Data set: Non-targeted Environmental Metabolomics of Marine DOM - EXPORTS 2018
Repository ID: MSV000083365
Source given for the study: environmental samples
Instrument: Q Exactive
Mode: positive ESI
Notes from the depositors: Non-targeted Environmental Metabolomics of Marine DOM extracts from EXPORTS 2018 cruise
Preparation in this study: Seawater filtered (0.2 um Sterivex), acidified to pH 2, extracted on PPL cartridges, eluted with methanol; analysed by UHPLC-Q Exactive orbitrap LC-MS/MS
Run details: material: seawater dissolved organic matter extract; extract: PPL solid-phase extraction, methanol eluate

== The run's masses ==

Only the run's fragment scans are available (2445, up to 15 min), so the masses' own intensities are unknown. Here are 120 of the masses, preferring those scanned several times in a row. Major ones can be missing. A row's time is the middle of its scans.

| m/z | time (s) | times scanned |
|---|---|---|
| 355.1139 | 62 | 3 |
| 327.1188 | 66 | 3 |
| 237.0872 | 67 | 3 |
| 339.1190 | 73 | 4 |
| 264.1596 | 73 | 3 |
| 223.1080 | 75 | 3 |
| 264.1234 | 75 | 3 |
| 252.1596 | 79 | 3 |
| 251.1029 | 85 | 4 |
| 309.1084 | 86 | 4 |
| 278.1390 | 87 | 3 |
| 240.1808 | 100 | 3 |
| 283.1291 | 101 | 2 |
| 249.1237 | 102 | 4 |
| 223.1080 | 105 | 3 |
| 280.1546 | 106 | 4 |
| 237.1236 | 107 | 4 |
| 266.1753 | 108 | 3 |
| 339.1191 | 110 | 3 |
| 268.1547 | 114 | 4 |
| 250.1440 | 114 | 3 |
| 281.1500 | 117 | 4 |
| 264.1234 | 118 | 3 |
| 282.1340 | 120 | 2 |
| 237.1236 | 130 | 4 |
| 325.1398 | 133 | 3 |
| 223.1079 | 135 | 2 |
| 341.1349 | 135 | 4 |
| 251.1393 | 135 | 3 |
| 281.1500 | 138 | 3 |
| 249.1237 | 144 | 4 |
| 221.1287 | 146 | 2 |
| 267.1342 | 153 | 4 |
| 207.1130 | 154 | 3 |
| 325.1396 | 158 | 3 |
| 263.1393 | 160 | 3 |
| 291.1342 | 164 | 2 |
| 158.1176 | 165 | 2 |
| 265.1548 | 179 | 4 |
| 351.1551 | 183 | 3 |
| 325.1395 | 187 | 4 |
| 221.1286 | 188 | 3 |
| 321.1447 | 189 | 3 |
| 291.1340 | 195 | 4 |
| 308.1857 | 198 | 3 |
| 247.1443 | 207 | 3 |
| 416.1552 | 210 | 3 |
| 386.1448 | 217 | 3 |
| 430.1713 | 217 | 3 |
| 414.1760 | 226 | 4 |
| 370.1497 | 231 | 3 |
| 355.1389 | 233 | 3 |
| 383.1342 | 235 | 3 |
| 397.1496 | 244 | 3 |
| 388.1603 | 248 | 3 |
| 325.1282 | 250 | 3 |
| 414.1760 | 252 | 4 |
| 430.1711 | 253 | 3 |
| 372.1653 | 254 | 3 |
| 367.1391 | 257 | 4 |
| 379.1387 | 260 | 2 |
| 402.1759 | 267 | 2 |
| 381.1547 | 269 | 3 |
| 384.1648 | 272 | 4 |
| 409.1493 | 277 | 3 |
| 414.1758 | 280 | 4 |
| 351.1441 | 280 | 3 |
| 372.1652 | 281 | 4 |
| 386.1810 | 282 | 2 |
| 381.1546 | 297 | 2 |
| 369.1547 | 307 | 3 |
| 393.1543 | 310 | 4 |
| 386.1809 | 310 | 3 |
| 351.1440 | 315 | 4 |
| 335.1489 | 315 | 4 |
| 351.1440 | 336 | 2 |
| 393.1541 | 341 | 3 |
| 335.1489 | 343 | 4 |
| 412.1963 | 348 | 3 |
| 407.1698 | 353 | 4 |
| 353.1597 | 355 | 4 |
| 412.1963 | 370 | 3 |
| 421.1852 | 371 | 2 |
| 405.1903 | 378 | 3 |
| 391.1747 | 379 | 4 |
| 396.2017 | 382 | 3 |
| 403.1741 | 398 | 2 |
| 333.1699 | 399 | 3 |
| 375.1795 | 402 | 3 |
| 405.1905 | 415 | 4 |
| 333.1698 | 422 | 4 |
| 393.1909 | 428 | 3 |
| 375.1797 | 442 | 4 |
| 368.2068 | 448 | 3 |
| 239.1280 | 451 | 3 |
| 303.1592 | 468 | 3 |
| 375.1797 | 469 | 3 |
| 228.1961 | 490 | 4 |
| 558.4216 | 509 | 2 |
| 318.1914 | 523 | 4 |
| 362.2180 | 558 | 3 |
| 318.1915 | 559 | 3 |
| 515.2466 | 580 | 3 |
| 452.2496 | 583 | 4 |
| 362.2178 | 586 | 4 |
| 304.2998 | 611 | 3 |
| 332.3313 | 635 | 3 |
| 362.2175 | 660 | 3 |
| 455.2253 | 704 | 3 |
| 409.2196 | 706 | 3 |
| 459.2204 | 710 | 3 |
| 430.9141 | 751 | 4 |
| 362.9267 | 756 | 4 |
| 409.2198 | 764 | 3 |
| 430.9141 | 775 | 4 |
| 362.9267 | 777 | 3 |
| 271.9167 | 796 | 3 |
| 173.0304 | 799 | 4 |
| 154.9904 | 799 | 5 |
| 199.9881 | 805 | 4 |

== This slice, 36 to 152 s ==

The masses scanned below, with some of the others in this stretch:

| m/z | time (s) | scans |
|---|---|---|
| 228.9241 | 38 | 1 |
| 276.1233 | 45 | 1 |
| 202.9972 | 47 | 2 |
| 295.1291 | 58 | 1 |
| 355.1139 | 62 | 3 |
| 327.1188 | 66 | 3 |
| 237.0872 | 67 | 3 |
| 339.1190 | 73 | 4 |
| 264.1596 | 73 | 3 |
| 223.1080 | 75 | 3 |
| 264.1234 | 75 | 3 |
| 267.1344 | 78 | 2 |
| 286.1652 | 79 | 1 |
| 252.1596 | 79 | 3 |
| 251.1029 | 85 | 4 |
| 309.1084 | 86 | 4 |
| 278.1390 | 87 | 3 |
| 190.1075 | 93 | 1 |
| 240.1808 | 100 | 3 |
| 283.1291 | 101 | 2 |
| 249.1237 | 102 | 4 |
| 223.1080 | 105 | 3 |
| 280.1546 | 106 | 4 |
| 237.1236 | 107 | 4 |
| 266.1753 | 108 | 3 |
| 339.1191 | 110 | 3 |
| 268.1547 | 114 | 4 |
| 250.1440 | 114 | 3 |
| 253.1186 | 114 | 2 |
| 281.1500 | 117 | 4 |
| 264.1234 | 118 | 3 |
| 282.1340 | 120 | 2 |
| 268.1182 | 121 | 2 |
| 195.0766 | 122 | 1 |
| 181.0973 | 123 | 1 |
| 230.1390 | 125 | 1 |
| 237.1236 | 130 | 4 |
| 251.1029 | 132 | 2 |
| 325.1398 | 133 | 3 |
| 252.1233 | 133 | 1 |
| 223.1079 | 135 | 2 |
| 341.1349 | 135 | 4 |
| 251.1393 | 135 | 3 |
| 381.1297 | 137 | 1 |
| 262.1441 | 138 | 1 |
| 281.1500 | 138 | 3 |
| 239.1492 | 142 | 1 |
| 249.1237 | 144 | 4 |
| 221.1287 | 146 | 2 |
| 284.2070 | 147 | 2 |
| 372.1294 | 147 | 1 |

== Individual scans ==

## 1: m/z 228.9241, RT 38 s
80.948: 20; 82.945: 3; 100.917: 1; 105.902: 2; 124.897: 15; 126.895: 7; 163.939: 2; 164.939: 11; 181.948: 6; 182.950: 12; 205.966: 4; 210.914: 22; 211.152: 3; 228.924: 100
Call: Likely inorganic or metal-containing ion. Confidence 0.80.

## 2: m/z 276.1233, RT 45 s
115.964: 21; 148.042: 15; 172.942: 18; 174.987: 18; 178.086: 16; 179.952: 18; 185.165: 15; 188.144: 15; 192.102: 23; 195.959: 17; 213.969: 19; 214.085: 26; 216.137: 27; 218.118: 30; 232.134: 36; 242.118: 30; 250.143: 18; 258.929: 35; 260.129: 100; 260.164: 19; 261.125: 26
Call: Tentative composition C15H18NO4+.

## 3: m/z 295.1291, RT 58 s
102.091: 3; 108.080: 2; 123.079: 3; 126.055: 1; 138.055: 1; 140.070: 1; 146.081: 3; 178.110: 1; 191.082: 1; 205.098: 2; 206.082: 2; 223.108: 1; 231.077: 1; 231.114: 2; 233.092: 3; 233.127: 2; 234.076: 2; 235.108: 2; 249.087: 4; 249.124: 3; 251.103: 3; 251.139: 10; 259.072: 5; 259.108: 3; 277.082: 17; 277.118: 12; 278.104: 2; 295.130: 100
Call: The ion is C14H19N2O5+. Confidence 0.98.
Assigned peaks: 102.091 C5H12NO+; 108.080 C7H10N+; 126.055 C6H8NO2+; 138.055 C7H8NO2+; 140.070 C7H10NO2+; 146.081 C6H12NO3+; 191.082 C10H11N2O2+; 205.098 C11H13N2O2+ (C3H6O3 lost); 206.082 C11H12NO3+ (C3H7NO2 lost); 223.108 C11H15N2O3+ (C3H4O2 lost); 231.077 C12H11N2O3+; 233.092 C12H13N2O3+ (C2H6O2 lost); 234.076 C12H12NO4+ (C2H7NO lost); 235.108 C12H15N2O3+ (C2H4O2 lost); 249.087 C12H13N2O4+ (C2H6O lost); 249.124 C13H17N2O3+ (CH2O2 lost); 251.103 C12H15N2O4+ (C2H4O lost); 251.139 C13H19N2O3+ (CO2 lost); 259.108 C14H15N2O3+ (2 H2O lost); 277.118 C14H17N2O4+ (H2O lost); 295.130 C14H19N2O5+ precursor

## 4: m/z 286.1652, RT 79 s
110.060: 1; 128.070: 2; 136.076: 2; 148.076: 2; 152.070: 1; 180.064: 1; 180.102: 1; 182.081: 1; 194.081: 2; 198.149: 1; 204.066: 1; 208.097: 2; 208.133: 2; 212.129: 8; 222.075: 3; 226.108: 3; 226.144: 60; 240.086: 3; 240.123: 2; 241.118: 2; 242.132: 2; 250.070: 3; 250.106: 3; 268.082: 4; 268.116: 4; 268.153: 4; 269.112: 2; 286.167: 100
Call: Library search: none. Ranked ion formulas (unconfirmed): C14H24NO5+ 0.84. Top candidate: [M+H]+ of C14H23NO5. If C14H24NO5+: assigned ions: 226.144 C12H20NO3+, 226.108 C11H16NO4+, 212.129 C11H18NO3+. Neutral losses: C2H4O2 to 226.144.

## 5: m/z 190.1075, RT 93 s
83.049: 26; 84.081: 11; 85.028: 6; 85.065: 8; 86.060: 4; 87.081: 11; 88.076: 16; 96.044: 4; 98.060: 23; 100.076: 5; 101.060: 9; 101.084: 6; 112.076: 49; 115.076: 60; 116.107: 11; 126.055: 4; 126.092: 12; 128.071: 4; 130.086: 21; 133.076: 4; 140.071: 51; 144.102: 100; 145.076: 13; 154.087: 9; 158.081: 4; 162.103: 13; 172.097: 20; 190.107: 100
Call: The ion is C8H16NO4+. Confidence 1.00.
Assigned peaks: 83.049 C5H7O+; 84.081 C5H10N+; 85.028 C4H5O2+; 85.065 C5H9O+; 87.081 C5H11O+; 88.076 C4H10NO+; 98.060 C5H8NO+ (C3H8O3 lost); 100.076 C5H10NO+ (C3H6O3 lost); 101.060 C5H9O2+ (C3H7NO2 lost); 112.076 C6H10NO+ (C2H6O3 lost); 115.076 C6H11O2+ (C2H5NO2 lost); 116.107 C6H14NO+ (C2H2O3 lost); 126.055 C6H8NO2+; 126.092 C7H12NO+ (CH2O2 + H2O lost); 130.086 C6H12NO2+ (C2H4O2 lost); 140.071 C7H10NO2+; 144.102 C7H14NO2+ (CH2O2 lost); 154.087 C8H12NO2+ (2 H2O lost); 172.097 C8H14NO3+ (H2O lost); 190.107 C8H16NO4+ precursor

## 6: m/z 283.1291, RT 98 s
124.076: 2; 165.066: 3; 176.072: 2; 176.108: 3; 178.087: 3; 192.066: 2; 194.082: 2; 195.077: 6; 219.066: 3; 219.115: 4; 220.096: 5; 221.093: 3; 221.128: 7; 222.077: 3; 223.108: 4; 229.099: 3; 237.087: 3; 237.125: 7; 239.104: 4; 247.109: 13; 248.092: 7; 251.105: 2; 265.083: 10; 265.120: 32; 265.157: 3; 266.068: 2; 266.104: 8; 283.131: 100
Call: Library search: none. Formula: undetermined. Neutral losses: H2O to 265.120, H2O + NH3 to 248.092, 2 H2O to 247.109, CH2O2 to 237.125. By mass alone: 124.076 C7H10NO+.

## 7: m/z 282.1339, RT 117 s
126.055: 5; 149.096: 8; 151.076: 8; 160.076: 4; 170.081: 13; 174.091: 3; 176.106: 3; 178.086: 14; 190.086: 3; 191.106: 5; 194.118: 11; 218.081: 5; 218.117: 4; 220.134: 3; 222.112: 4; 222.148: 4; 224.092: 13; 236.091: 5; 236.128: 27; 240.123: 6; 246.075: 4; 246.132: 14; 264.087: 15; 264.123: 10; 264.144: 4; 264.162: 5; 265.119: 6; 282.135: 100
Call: C14H20NO5+; most likely C14H19NO5 as [M+H]+. No structure assigned. Confidence 0.94.
Assigned peaks: 126.055 C6H8NO2+; 149.096 C10H13O+; 151.076 C9H11O2+; 160.076 C10H10NO+; 170.081 C8H12NO3+; 174.091 C11H12NO+; 176.106 C11H14NO+; 178.086 C10H12NO2+; 190.086 C11H12NO2+ (C3H8O3 lost); 191.106 C12H15O2+ (C2H5NO3 lost); 194.118 C11H16NO2+ (C3H4O3 lost); 218.081 C12H12NO3+; 218.117 C13H16NO2+ (CH2O2 + H2O lost); 220.134 C13H18NO2+ (CH2O3 lost); 222.112 C12H16NO3+ (C2H4O2 lost); 224.092 C11H14NO4+ (C3H6O lost); 236.091 C12H14NO4+ (C2H6O lost); 236.128 C13H18NO3+ (CH2O2 lost); 240.123 C12H18NO4+ (C2H2O lost); 264.123 C14H18NO4+ (H2O lost); 282.135 C14H20NO5+ precursor

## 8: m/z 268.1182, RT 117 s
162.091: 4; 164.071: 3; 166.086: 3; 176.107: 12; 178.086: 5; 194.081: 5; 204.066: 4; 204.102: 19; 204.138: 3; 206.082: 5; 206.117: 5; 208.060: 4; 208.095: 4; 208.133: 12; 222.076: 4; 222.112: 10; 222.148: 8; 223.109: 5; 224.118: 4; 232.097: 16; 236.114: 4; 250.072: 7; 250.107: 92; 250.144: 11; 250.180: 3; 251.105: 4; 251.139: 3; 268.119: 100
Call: C13H18NO5+; most likely C13H17NO5 as [M+H]+. No structure assigned. Confidence 0.91.
Assigned peaks: 162.091 C10H12NO+; 176.107 C11H14NO+ (C2H4O4 lost); 178.086 C10H12NO2+ (C3H6O3 lost); 194.081 C10H12NO3+ (C3H6O2 lost); 204.102 C12H14NO2+ (CH2O2 + H2O lost); 206.082 C11H12NO3+ (C2H6O2 lost); 206.117 C12H16NO2+ (CH2O3 lost); 208.060 C10H10NO4+ (C3H8O lost); 222.076 C11H12NO4+ (C2H6O lost); 222.112 C12H16NO3+ (CH2O2 lost); 232.097 C13H14NO3+ (2 H2O lost); 250.107 C13H16NO4+ (H2O lost); 268.119 C13H18NO5+ precursor

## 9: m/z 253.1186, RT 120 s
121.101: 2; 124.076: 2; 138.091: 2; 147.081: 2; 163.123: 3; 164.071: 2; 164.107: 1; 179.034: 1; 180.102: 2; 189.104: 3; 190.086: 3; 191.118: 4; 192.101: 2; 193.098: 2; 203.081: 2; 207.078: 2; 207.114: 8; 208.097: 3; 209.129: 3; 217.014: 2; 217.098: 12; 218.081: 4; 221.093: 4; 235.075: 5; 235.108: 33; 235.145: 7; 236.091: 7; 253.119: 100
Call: C12H17N2O4+; most likely C12H16N2O4 as [M+H]+. No structure assigned. Confidence 0.85.
Assigned peaks: 121.101 C9H13+; 124.076 C7H10NO+; 138.091 C8H12NO+; 147.081 C10H11O+; 163.123 C10H15N2+ (C2H2O4 lost); 164.071 C9H10NO2+ (C3H7NO2 lost); 164.107 C10H14NO+ (C2H3NO3 lost); 179.034 C9H7O4+ (C3H10N2 lost); 180.102 C10H14NO2+ (C2H3NO2 lost); 190.086 C11H12NO2+ (CH5NO2 lost); 191.118 C11H15N2O+ (CH2O3 lost); 192.101 C11H14NO2+ (CH3NO2 lost); 193.098 C10H13N2O2+ (C2H4O2 lost); 203.081 C11H11N2O2+; 207.078 C10H11N2O3+ (C2H6O lost); 208.097 C11H14NO3+ (CH3NO lost); 209.129 C11H17N2O2+ (CO2 lost); 217.098 C12H13N2O2+ (2 H2O lost); 218.081 C12H12NO3+ (H2O + NH3 lost); 221.093 C11H13N2O3+ (CH4O lost); 235.108 C12H15N2O3+ (H2O lost); 236.091 C12H14NO4+ (NH3 lost); 253.119 C12H17N2O4+ precursor

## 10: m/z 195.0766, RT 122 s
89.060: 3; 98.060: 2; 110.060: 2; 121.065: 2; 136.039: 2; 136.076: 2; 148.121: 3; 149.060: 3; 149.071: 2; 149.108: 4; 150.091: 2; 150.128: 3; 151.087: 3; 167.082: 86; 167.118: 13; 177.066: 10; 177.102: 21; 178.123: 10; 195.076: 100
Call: Tentative composition C9H11N2O3+. Confidence 0.84.
Assigned peaks: 167.082 C8H11N2O2+ (CO lost); 177.066 C9H9N2O2+ (H2O lost); 195.076 C9H11N2O3+ precursor

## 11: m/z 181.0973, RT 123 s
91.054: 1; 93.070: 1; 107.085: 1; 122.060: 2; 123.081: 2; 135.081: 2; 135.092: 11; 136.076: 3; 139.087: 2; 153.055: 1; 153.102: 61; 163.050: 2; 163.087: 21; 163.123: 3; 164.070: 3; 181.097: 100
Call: The ion is C9H13N2O2+. Confidence 1.00.
Assigned peaks: 135.092 C8H11N2+ (CH2O2 lost); 136.076 C8H10NO+ (CH3NO lost); 153.102 C8H13N2O+ (CO lost); 163.087 C9H11N2O+ (H2O lost); 164.070 C9H10NO2+ (NH3 lost); 181.097 C9H13N2O2+ precursor

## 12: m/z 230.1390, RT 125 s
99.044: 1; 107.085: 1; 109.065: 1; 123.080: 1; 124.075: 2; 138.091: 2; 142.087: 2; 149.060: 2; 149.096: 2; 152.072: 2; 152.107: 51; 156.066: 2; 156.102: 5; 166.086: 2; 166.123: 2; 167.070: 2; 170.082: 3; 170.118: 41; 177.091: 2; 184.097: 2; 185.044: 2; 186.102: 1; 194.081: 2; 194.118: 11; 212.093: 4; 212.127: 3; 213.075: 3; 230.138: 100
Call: C11H20NO4+; most likely C11H19NO4 as [M+H]+. No structure assigned. Confidence 0.87.
Assigned peaks: 152.107 C9H14NO+ (C2H6O3 lost); 156.066 C7H10NO3+ (C4H10O lost); 156.102 C8H14NO2+ (C3H6O2 lost); 166.086 C9H12NO2+; 170.082 C8H12NO3+ (C3H8O lost); 170.118 C9H16NO2+ (C2H4O2 lost); 184.097 C9H14NO3+ (C2H6O lost); 194.118 C11H16NO2+ (2 H2O lost); 230.138 C11H20NO4+ precursor

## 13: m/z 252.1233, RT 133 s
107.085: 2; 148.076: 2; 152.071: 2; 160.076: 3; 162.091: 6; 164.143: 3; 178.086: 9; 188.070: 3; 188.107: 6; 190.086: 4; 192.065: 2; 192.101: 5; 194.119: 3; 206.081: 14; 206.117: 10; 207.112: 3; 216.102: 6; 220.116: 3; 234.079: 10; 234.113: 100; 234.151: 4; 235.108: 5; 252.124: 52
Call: C13H18NO4+; most likely C13H17NO4 as [M+H]+. No structure assigned. Confidence 0.92.
Assigned peaks: 162.091 C10H12NO+ (C3H6O3 lost); 178.086 C10H12NO2+ (C3H6O2 lost); 188.107 C12H14NO+ (CH2O2 + H2O lost); 192.101 C11H14NO2+ (C2H4O2 lost); 206.081 C11H12NO3+ (C2H6O lost); 206.117 C12H16NO2+ (CH2O2 lost); 216.102 C13H14NO2+ (2 H2O lost); 234.113 C13H16NO3+ (H2O lost); 252.124 C13H18NO4+ precursor

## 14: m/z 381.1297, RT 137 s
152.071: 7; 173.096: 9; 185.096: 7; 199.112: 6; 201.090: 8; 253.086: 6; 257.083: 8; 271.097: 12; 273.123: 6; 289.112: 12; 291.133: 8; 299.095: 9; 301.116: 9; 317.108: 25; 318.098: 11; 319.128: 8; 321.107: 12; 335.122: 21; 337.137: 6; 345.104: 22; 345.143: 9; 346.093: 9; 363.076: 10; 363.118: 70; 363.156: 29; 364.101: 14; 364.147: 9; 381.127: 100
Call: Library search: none. Formula: undetermined. Neutral losses: H2O to 363.118, H2O + NH3 to 346.093. By mass alone: 152.071 C8H10NO2+.

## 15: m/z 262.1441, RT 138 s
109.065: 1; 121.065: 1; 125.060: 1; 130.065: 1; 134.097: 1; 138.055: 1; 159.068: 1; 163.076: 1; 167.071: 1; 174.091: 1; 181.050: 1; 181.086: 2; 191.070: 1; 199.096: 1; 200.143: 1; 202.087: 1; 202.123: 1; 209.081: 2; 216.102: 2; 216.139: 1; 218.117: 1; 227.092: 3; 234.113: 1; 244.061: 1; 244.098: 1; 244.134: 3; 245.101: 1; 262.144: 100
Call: The ion is C15H20NO3+. Confidence 0.99.
Assigned peaks: 109.065 C7H9O+; 121.065 C8H9O+; 125.060 C7H9O2+; 130.065 C9H8N+; 134.097 C9H12N+; 138.055 C7H8NO2+; 159.068 C10H9NO+•; 163.076 C10H11O2+ (C5H9NO lost); 167.071 C9H11O3+ (C6H9N lost); 174.091 C11H12NO+ (C4H8O2 lost); 181.086 C10H13O3+ (C5H7N lost); 191.070 C11H11O3+ (C4H9N lost); 200.143 C14H18N+ (CH2O3 lost); 202.087 C12H12NO2+ (C3H8O lost); 202.123 C13H16NO+ (C2H4O2 lost); 216.102 C13H14NO2+ (C2H6O lost); 216.139 C14H18NO+ (CH2O2 lost); 234.113 C13H16NO3+ (C2H4 lost); 244.134 C15H18NO2+ (H2O lost); 262.144 C15H20NO3+ precursor

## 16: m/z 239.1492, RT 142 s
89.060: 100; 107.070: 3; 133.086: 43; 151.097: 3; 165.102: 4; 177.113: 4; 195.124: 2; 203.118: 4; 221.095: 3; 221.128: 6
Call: The ion is C10H23O6+. Confidence 1.00. Class: Organooxygen compounds. Possibly formed in the source.
Assigned peaks: 89.060 C4H9O2+; 133.086 C6H13O3+; 177.113 C8H17O4+ (C2H6O2 lost)

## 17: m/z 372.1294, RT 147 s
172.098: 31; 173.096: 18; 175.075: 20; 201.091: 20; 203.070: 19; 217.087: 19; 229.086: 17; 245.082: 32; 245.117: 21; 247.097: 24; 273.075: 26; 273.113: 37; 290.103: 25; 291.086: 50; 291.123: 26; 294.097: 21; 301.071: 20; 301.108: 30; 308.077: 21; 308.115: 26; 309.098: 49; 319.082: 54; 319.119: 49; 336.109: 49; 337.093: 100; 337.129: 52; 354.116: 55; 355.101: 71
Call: The ion is C16H22NO9+. Confidence 1.00.
Assigned peaks: 172.098 C8H14NO3+; 173.096 C12H13O+; 175.075 C11H11O2+; 201.091 C13H13O2+; 203.070 C12H11O3+; 217.087 C13H13O3+; 229.086 C14H13O3+; 245.117 C15H17O3+; 247.097 C14H15O4+; 273.075 C15H13O5+; 290.103 C15H16NO5+; 291.086 C15H15O6+; 294.097 C14H16NO6+ (C2H6O3 lost); 301.071 C16H13O6+; 308.077 C14H14NO7+; 309.098 C15H17O7+ (CH5NO2 lost); 319.082 C16H15O7+ (2 H2O + NH3 lost); 336.109 C16H18NO7+ (2 H2O lost); 337.093 C16H17O8+ (H2O + NH3 lost)

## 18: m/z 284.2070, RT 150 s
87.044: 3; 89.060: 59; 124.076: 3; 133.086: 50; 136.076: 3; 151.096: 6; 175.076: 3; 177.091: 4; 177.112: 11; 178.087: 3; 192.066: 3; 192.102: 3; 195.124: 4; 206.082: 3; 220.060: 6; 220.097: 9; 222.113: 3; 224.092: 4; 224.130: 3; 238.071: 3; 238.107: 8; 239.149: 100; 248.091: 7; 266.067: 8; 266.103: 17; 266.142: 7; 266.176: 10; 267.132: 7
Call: C12H30NO6+; most likely C12H26O6 as [M+NH4]+. No structure assigned. Confidence 0.91. Class: Organooxygen compounds.
Assigned peaks: 89.060 C4H9O2+; 133.086 C6H13O3+; 151.096 C6H15O4+; 239.149 C10H23O6+ (C2H7N lost)
Ranked candidates for C12H26O6 [M+NH4]+: 3,6,9,12,15-Pentaoxaheptadecan-1-ol, CCOCCOCCOCCOCCOCCO (0.41); other (0.59)

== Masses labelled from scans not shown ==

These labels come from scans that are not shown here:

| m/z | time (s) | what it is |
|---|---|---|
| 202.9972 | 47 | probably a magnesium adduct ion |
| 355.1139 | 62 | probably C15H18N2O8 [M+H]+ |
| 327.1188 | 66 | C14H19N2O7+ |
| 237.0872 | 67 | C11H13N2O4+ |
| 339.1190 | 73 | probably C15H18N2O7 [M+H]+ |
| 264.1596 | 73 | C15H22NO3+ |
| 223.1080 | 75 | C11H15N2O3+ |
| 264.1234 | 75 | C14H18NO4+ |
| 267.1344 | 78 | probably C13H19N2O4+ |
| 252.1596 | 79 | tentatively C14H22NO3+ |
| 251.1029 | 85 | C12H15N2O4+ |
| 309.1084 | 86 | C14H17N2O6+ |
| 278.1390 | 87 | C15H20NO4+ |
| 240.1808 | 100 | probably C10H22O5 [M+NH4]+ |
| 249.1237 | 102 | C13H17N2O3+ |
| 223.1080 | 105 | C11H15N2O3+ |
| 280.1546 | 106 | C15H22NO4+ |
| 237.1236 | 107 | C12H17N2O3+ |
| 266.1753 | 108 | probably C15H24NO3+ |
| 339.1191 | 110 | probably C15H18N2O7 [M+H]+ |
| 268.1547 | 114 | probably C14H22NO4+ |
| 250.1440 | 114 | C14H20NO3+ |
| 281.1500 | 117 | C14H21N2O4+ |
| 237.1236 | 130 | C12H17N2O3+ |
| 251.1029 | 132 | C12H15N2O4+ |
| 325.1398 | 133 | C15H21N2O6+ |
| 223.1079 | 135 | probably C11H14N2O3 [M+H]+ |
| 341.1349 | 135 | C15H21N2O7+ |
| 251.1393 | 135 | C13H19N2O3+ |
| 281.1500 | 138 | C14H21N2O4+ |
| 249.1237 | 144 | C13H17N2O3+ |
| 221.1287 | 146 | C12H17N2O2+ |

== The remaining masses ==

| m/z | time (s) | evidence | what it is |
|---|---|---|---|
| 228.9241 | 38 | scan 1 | probably an inorganic or metal-containing ion |
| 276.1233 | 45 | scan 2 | tentatively C15H18NO4+ |
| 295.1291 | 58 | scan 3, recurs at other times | C14H19N2O5+ (perhaps background, or a peak's tail) |
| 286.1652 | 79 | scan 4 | unlabelled |
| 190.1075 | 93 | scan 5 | C8H16NO4+ |
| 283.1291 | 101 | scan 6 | unlabelled |
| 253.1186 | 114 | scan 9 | probably C12H16N2O4 [M+H]+ |
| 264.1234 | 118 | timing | probably [M+H-H2O]+ of the molecule that gives 282.1340 (C14H19NO5) |
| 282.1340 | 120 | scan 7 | probably C14H19NO5 [M+H]+ |
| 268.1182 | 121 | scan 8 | probably C13H17NO5 [M+H]+ |
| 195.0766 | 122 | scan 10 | tentatively C9H11N2O3+ |
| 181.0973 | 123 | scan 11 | C9H13N2O2+ |
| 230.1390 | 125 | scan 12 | probably C11H19NO4 [M+H]+ |
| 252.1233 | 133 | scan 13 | probably C13H17NO4 [M+H]+ |
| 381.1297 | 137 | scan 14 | unlabelled |
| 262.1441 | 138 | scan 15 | C15H20NO3+ |
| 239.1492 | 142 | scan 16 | C10H23O6+ |
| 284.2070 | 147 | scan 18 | probably C12H26O6 [M+NH4]+, in a PEG-type series, so probably a contaminant |
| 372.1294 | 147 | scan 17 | C16H22NO9+ |

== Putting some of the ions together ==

- At 120 s, 2 masses probably come from one molecule, C14H19NO5: 282.1340 [M+H]+ and 264.1234 [M+H-H2O]+.